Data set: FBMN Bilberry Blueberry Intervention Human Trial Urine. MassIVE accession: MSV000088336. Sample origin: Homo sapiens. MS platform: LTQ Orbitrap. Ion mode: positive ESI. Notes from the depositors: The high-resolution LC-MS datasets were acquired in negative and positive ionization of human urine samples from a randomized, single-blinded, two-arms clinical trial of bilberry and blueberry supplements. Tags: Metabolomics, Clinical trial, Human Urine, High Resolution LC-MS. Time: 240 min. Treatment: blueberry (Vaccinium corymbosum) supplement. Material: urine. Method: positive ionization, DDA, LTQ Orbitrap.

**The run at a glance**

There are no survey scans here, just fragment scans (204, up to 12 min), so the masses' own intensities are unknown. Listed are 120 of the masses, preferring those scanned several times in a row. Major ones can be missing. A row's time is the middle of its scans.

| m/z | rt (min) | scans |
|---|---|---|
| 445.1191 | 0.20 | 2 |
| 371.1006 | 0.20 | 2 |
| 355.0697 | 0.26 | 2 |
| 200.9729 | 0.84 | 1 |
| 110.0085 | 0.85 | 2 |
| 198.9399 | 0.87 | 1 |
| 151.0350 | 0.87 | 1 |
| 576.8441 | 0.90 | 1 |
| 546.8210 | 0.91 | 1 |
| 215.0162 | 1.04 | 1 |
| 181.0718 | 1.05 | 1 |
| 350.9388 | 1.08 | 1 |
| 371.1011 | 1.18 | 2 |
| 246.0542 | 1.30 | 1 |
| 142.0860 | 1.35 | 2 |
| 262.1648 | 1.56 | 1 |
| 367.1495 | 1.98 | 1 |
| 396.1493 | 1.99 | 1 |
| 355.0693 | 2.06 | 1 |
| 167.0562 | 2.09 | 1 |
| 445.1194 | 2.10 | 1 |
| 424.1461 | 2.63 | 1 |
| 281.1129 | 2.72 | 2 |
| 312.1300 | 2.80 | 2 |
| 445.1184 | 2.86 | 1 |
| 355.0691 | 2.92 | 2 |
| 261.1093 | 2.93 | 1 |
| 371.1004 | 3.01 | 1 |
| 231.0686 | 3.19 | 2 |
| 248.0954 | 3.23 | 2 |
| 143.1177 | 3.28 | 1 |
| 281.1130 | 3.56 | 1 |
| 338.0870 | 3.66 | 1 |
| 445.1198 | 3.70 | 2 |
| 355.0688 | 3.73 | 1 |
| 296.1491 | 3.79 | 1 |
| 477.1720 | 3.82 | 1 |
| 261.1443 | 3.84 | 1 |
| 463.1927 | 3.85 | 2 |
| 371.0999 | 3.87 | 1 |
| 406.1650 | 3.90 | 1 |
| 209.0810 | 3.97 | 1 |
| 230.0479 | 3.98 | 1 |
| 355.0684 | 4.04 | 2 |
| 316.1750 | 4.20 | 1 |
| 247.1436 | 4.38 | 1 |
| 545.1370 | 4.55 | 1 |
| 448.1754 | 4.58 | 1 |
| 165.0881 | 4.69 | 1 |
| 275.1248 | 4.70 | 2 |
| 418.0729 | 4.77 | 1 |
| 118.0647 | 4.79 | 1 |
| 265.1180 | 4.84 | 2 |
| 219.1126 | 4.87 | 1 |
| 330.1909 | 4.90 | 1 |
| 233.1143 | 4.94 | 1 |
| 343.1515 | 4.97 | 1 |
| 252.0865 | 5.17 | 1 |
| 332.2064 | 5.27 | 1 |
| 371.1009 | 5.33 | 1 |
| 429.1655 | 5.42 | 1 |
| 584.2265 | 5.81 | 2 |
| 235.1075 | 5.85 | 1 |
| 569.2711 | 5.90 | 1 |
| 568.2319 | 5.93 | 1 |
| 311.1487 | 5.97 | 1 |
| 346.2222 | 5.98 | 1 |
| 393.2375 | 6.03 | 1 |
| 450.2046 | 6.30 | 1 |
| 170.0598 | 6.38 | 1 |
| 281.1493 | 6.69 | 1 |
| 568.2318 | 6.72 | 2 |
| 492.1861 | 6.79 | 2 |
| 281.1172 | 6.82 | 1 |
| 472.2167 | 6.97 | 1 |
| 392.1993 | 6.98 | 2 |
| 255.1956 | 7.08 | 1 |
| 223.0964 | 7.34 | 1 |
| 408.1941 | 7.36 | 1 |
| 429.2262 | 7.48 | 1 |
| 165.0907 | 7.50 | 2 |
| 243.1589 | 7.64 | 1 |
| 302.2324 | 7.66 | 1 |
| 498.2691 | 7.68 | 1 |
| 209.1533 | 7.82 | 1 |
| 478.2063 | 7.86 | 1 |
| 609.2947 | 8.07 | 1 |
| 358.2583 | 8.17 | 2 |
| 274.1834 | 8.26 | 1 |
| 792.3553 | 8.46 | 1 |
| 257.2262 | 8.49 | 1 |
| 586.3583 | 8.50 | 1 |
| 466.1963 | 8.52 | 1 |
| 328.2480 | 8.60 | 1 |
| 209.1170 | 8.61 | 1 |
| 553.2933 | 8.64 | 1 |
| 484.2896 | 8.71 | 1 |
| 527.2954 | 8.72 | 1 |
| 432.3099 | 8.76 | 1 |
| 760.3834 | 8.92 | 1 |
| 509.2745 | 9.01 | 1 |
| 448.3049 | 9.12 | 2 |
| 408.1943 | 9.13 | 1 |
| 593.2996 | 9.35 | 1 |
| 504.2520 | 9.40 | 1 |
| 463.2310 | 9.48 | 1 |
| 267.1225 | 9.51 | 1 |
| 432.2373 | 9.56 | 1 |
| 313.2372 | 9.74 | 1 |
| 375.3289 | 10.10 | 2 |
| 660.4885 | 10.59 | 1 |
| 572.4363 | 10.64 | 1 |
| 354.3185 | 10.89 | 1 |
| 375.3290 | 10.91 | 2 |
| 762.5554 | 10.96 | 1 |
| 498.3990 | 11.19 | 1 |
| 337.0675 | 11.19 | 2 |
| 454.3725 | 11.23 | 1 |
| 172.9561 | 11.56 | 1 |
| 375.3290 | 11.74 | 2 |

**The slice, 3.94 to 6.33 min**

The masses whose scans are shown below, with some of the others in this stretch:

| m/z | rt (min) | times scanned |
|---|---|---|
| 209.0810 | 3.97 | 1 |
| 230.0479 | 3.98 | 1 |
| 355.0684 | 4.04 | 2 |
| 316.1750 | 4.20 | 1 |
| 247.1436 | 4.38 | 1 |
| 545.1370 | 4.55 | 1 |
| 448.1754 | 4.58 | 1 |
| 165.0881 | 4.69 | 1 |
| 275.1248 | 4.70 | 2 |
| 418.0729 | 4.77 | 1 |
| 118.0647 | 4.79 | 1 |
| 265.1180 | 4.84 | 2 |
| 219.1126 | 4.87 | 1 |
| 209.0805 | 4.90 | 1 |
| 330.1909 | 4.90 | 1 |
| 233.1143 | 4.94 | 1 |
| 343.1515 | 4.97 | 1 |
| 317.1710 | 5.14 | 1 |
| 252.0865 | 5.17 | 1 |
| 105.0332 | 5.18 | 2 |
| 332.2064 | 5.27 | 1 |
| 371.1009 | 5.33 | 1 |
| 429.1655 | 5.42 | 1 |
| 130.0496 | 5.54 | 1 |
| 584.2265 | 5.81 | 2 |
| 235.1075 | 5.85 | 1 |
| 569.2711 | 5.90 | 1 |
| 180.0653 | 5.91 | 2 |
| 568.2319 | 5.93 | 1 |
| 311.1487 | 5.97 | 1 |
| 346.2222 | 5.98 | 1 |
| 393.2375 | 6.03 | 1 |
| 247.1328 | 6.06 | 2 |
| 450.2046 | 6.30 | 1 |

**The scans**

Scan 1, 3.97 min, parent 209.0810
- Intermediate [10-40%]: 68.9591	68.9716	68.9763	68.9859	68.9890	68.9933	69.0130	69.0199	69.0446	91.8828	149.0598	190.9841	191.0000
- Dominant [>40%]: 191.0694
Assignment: Ion formula C11H13O4+; adduct and structure open. Some main peaks are unassigned, so the spectrum may be mixed.

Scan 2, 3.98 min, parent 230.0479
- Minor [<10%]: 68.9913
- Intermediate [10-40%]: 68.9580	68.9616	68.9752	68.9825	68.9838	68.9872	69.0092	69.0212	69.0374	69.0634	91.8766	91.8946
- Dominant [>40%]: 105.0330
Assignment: Ion formula probably C9H12NO4S+. Some main peaks are unassigned, so the spectrum may be mixed.

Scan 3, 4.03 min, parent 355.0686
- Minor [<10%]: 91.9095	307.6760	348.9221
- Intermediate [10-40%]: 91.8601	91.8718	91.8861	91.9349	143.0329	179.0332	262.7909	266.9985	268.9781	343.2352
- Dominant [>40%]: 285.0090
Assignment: Reads as inorganic or metal-containing ion.

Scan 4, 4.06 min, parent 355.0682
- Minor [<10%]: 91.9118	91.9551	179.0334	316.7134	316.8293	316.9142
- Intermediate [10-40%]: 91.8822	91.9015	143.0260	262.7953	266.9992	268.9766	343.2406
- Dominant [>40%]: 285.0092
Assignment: Reads as inorganic or metal-containing ion.

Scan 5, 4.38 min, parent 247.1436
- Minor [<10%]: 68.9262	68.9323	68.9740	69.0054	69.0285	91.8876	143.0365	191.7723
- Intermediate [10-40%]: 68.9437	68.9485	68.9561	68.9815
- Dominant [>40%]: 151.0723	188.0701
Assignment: Ion formula probably C14H19N2O2+. Some main peaks are unassigned, so the spectrum may be mixed.

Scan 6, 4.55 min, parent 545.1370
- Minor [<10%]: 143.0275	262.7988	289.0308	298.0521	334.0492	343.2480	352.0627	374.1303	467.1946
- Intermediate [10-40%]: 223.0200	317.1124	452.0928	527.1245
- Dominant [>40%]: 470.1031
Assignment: C21H29N4O9S2+; most likely C21H28N4O9S2 as [M+H]+. No structure assigned. Likely class: Carboxylic acids and derivatives.
Annotated peaks: 452.0928 C19H22N3O6S2+ (loss of C2H7NO3); 470.1031 C19H24N3O7S2+ (loss of C2H5NO2); 527.1245 C21H27N4O8S2+ (loss of H2O)
Ranked candidates for C21H28N4O9S2 [M+H]+: NC(CSSCC(NC(=O)CCC(NC(=O)Cc1ccccc1)C(=O)O)C(=O)NCC(=O)O)C(=O)O (in silico), p=17%; something else, p=83%

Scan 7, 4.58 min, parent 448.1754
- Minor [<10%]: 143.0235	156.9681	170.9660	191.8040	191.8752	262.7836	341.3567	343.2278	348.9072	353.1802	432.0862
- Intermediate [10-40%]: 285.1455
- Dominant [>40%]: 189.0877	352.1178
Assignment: No confident match or formula.

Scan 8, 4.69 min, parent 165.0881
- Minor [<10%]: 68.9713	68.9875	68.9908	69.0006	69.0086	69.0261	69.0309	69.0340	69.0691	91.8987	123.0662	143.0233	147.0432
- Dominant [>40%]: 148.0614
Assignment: C6H9N6+; most likely C6H8N6 as [M+H]+. No structure assigned.
Annotated peaks: 123.0662 C5H7N4+ (loss of CH2N2); 148.0614 C6H6N5+ (loss of NH3)
Ranked candidates for C6H8N6 [M+H]+: 9-methylpurine-2,6-diamine, Cn1cnc2c(N)nc(N)nc21, p=20%; something else, p=80%

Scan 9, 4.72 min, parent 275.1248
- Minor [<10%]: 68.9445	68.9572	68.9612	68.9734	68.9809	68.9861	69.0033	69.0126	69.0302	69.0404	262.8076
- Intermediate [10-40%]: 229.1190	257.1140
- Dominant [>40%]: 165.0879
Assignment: Losses from the precursor: H2O to 257.1140, CH2O2 to 229.1190.

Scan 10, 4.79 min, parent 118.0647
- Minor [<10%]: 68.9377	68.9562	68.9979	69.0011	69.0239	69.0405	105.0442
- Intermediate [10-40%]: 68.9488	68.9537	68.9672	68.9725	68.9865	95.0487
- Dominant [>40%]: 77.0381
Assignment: Ion formula probably C8H8N+. This spectrum alone may not be enough to confirm it.
Annotated peaks: 77.0381 C6H5+ (loss of C2H3N)

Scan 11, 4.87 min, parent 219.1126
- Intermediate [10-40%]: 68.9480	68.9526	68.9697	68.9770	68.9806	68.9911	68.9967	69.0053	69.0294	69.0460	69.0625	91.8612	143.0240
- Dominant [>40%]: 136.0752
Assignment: C12H15N2O2+; most likely C12H14N2O2 as [M+H]+. No structure assigned. Some main peaks are unassigned, so the spectrum may be mixed.

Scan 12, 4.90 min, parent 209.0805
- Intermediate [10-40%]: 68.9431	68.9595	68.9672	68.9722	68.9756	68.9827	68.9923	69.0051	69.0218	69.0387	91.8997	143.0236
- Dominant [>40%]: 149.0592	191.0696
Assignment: C11H13O4+; most likely C11H12O4 as [M+H]+. No structure assigned. Some main peaks are unassigned, so the spectrum may be mixed.

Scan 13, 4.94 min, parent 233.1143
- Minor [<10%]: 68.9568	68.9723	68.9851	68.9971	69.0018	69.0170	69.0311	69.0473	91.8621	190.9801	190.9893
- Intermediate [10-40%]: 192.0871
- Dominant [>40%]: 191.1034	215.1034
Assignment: Ion formula probably C10H13N6O+.
Annotated peaks: 191.1034 C8H11N6+ (loss of C2H2O); 192.0871 C8H10N5O+ (loss of C2H3N); 215.1034 C10H11N6+ (loss of H2O)
Ranked candidates for C10H12N6O [M+H]+: CC(=O)Nc1nc(NC2CC2)c2[nH]cnc2n1 (in silico), p=10%; something else, p=90%

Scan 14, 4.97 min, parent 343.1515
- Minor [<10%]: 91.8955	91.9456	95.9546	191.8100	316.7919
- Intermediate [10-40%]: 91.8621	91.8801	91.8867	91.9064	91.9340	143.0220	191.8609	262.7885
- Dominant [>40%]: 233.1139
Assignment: Ion formula probably C18H24NaO5+.
Annotated peaks: 233.1139 C12H18NaO3+

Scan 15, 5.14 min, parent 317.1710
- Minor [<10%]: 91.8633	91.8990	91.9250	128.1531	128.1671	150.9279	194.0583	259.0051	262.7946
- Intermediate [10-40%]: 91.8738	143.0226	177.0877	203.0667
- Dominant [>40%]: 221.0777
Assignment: Ion formula C14H25N2O6+; adduct and structure open. This scan alone may not settle the call.

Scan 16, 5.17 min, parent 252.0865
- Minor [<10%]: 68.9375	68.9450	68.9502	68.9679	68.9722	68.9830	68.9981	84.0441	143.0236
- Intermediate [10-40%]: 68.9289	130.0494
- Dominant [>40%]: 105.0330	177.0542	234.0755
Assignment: [M+H]+ of C12H13NO5; a weak lead is 2-(phenylcarbonylamino)pentanedioic acid, O=C(O)CCC(NC(=O)c1ccccc1)C(=O)O or something close to it. This scan alone may not settle the call.
Annotated peaks: 84.0441 C4H6NO+; 105.0330 C7H5O+; 130.0494 C5H8NO3+; 177.0542 C10H9O3+ (loss of C2H5NO2); 234.0755 C12H12NO4+ (loss of H2O)
Ranked candidates for C12H13NO5 [M+H]+: 2-(phenylcarbonylamino)pentanedioic acid, O=C(O)CCC(NC(=O)c1ccccc1)C(=O)O, p=35%; something else, p=65%

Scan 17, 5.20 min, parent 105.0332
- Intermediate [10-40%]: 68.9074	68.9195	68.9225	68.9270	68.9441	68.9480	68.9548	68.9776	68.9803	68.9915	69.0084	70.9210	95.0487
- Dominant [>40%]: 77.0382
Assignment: Ion formula C7H5O+; adduct and structure open. This scan alone may not settle the call. Some main peaks are unassigned, so the spectrum may be mixed.

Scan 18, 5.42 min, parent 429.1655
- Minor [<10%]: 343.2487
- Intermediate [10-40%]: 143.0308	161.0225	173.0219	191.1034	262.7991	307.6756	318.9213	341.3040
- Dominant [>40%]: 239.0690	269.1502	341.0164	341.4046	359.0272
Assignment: Ion formula probably C18H22ClN10O+. This scan alone may not settle the call.
Annotated peaks: 161.0225 C4H6ClN4O+; 173.0219 C5H6ClN4O+; 191.1034 C8H11N6+; 239.0690 C10H12ClN4O+; 269.1502 C14H17N6+

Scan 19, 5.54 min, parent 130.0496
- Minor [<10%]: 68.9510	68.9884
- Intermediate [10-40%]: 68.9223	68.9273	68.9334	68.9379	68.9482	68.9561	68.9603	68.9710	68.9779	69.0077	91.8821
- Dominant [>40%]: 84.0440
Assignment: Ion formula C5H8NO3+; adduct and structure open. Some main peaks are unassigned, so the spectrum may be mixed.

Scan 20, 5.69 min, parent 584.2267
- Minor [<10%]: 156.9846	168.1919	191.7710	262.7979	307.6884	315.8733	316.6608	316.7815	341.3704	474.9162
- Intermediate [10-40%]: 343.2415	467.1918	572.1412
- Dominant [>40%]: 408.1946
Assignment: Losses from the precursor: C6H8O6 to 408.1946. Tentative formulas, best first: C34H34NO8+, score 0.14.

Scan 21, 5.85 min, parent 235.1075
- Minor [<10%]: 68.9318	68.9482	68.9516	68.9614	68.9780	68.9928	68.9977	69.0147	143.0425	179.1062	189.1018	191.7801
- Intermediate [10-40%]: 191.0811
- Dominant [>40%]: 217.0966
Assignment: C12H15N2O3+; most likely C12H14N2O3 as [M+H]+. No structure assigned.
Annotated peaks: 68.9977 C3HO2+; 179.1062 C11H15O2+ (loss of CN2O); 189.1018 C11H13N2O+ (loss of CH2O2); 191.0811 C10H11N2O2+ (loss of C2H4O); 217.0966 C12H13N2O2+ (loss of H2O)

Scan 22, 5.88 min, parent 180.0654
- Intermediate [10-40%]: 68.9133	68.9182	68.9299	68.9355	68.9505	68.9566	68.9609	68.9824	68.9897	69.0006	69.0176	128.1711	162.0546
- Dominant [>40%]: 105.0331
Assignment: C9H10NO3+; most likely C9H9NO3 as [M+H]+. No structure assigned. Some main peaks are unassigned, so the spectrum may be mixed.

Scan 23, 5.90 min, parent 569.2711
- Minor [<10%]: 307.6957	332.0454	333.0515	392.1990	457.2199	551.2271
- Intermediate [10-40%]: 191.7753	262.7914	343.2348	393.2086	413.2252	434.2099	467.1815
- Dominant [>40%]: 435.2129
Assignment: Ion formula probably C30H42NaO9+.
Annotated peaks: 393.2086 C16H34NaO9+; 435.2129 C25H32NaO5+

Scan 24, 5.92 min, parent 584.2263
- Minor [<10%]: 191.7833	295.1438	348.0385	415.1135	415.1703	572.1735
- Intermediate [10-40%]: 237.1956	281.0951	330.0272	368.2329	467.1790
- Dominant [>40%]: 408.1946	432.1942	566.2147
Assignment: Losses from the precursor: H2O to 566.2147, C6H8O6 to 408.1946. Tentative formulas, best first: C26H38N3O10S+, score 0.52. Top candidate: [M+H]+ of C26H37N3O10S. Assuming C26H38N3O10S+: fragment formulas: 566.2147 C26H36N3O9S+, 467.1790 C25H27N2O7+, 432.1942 C22H30N3O4S+, 415.1703 C18H27N2O9+, 408.1946 C20H30N3O4S+, 368.2329 C22H30N3O2+, 348.0385 C12H14NO9S+, 330.0272 C12H12NO8S+, 295.1438 C18H19N2O2+, 237.1956 C14H25N2O+.

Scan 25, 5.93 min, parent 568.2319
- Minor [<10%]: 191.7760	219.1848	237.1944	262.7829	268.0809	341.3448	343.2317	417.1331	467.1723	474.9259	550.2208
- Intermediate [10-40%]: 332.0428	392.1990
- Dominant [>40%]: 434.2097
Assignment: Losses from the precursor: C6H8O6 to 392.1990. Tentative formulas, best first: C26H38N3O9S+, score 0.19.

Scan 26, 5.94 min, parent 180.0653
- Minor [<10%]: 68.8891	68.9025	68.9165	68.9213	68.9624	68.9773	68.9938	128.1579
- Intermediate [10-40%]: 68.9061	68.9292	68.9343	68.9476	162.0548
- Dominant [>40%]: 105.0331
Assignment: [M+H]+ of C9H9NO3; a weak lead is Hippuric acid, O=C(O)CNC(=O)c1ccccc1 or something close to it.
Annotated peaks: 105.0331 C7H5O+ (loss of C2H5NO2); 162.0548 C9H8NO2+ (loss of H2O)
Ranked candidates for C9H9NO3 [M+H]+: Hippuric acid, O=C(O)CNC(=O)c1ccccc1, p=30%; something else, p=70%

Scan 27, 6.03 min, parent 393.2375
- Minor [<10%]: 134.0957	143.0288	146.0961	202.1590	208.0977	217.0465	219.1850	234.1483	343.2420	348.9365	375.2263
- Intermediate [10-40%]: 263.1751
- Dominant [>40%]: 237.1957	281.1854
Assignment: Tentatively CC(C)CNCC(O)C(Cc1ccccc1)NC(=O)OC1COC2OCCC12 (C21H32N2O5, [M+H]+). Likely class: Benzene and substituted derivatives.
Annotated peaks: 202.1590 C14H20N+; 219.1850 C14H23N2+; 234.1483 C14H20NO2+; 237.1957 C14H25N2O+; 263.1751 C15H23N2O2+; 281.1854 C15H25N2O3+; 375.2263 C21H31N2O4+ (loss of H2O)
Ranked candidates for C21H32N2O5 [M+H]+: CC(C)CNCC(O)C(Cc1ccccc1)NC(=O)OC1COC2OCCC12, p=50%; something else, p=50%

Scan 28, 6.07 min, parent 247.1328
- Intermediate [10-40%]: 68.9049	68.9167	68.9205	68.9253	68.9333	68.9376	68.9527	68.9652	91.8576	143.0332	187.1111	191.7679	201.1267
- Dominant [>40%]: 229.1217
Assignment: Ion formula C15H19O3+; adduct and structure open. Some main peaks are unassigned, so the spectrum may be mixed.

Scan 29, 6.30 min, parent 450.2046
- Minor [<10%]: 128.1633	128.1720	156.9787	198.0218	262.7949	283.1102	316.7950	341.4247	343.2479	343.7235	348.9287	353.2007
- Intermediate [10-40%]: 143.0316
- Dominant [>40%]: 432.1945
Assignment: Losses from the precursor: H2O to 432.1945. Tentative formulas, best first: C22H32N3O5S+, score 0.12.

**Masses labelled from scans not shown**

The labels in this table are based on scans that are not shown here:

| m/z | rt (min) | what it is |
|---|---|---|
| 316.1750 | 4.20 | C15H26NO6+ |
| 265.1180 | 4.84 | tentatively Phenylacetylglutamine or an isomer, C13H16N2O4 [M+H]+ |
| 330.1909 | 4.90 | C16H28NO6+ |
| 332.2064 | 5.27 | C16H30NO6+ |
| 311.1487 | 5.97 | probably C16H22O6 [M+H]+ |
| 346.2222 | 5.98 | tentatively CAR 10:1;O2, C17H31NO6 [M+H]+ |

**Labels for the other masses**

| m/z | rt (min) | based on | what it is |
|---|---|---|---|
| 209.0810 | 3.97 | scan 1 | probably C11H13O4+ (the spectrum may be mixed) |
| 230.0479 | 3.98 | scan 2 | tentatively C9H12NO4S+ (the spectrum may be mixed) |
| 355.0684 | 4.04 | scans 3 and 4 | probably an inorganic or metal-containing ion |
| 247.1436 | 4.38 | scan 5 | tentatively C14H19N2O2+ (the spectrum may be mixed) |
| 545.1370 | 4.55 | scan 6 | probably C21H28N4O9S2 [M+H]+ |
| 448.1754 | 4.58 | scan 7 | no label |
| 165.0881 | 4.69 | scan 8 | probably C6H8N6 [M+H]+ |
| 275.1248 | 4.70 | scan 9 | no label |
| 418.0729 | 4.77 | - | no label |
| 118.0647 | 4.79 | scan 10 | tentatively C8H8N+ |
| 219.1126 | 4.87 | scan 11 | probably C12H14N2O2 [M+H]+ (the spectrum may be mixed) |
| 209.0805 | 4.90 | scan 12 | probably C11H12O4 [M+H]+ (the spectrum may be mixed) |
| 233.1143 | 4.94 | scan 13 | tentatively C10H13N6O+ |
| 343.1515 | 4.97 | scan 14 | tentatively C18H24NaO5+ |
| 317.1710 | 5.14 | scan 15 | probably C14H25N2O6+ |
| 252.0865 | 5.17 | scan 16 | tentatively 2-(phenylcarbonylamino)pentanedioic acid or an isomer, C12H13NO5 [M+H]+ |
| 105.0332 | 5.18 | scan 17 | probably C7H5O+ (the spectrum may be mixed) |
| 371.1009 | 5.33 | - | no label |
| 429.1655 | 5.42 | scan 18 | tentatively C18H22ClN10O+ |
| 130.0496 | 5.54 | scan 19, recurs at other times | probably C5H8NO3+ (the spectrum may be mixed) (perhaps background, or a peak's tail) |
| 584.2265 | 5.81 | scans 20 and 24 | no label |
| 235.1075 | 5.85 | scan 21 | probably C12H14N2O3 [M+H]+ |
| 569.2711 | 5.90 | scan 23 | tentatively C30H42NaO9+ |
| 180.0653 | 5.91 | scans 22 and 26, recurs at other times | tentatively Hippuric acid or an isomer, C9H9NO3 [M+H]+ (perhaps background, or a peak's tail) |
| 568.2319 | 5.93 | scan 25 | no label |
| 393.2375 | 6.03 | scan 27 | tentatively CC(C)CNCC(O)C(Cc1ccccc1)NC(=O)OC1COC2OCCC12, C21H32N2O5 [M+H]+ |
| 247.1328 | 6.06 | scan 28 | probably C15H19O3+ (the spectrum may be mixed) |
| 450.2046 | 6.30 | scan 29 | no label |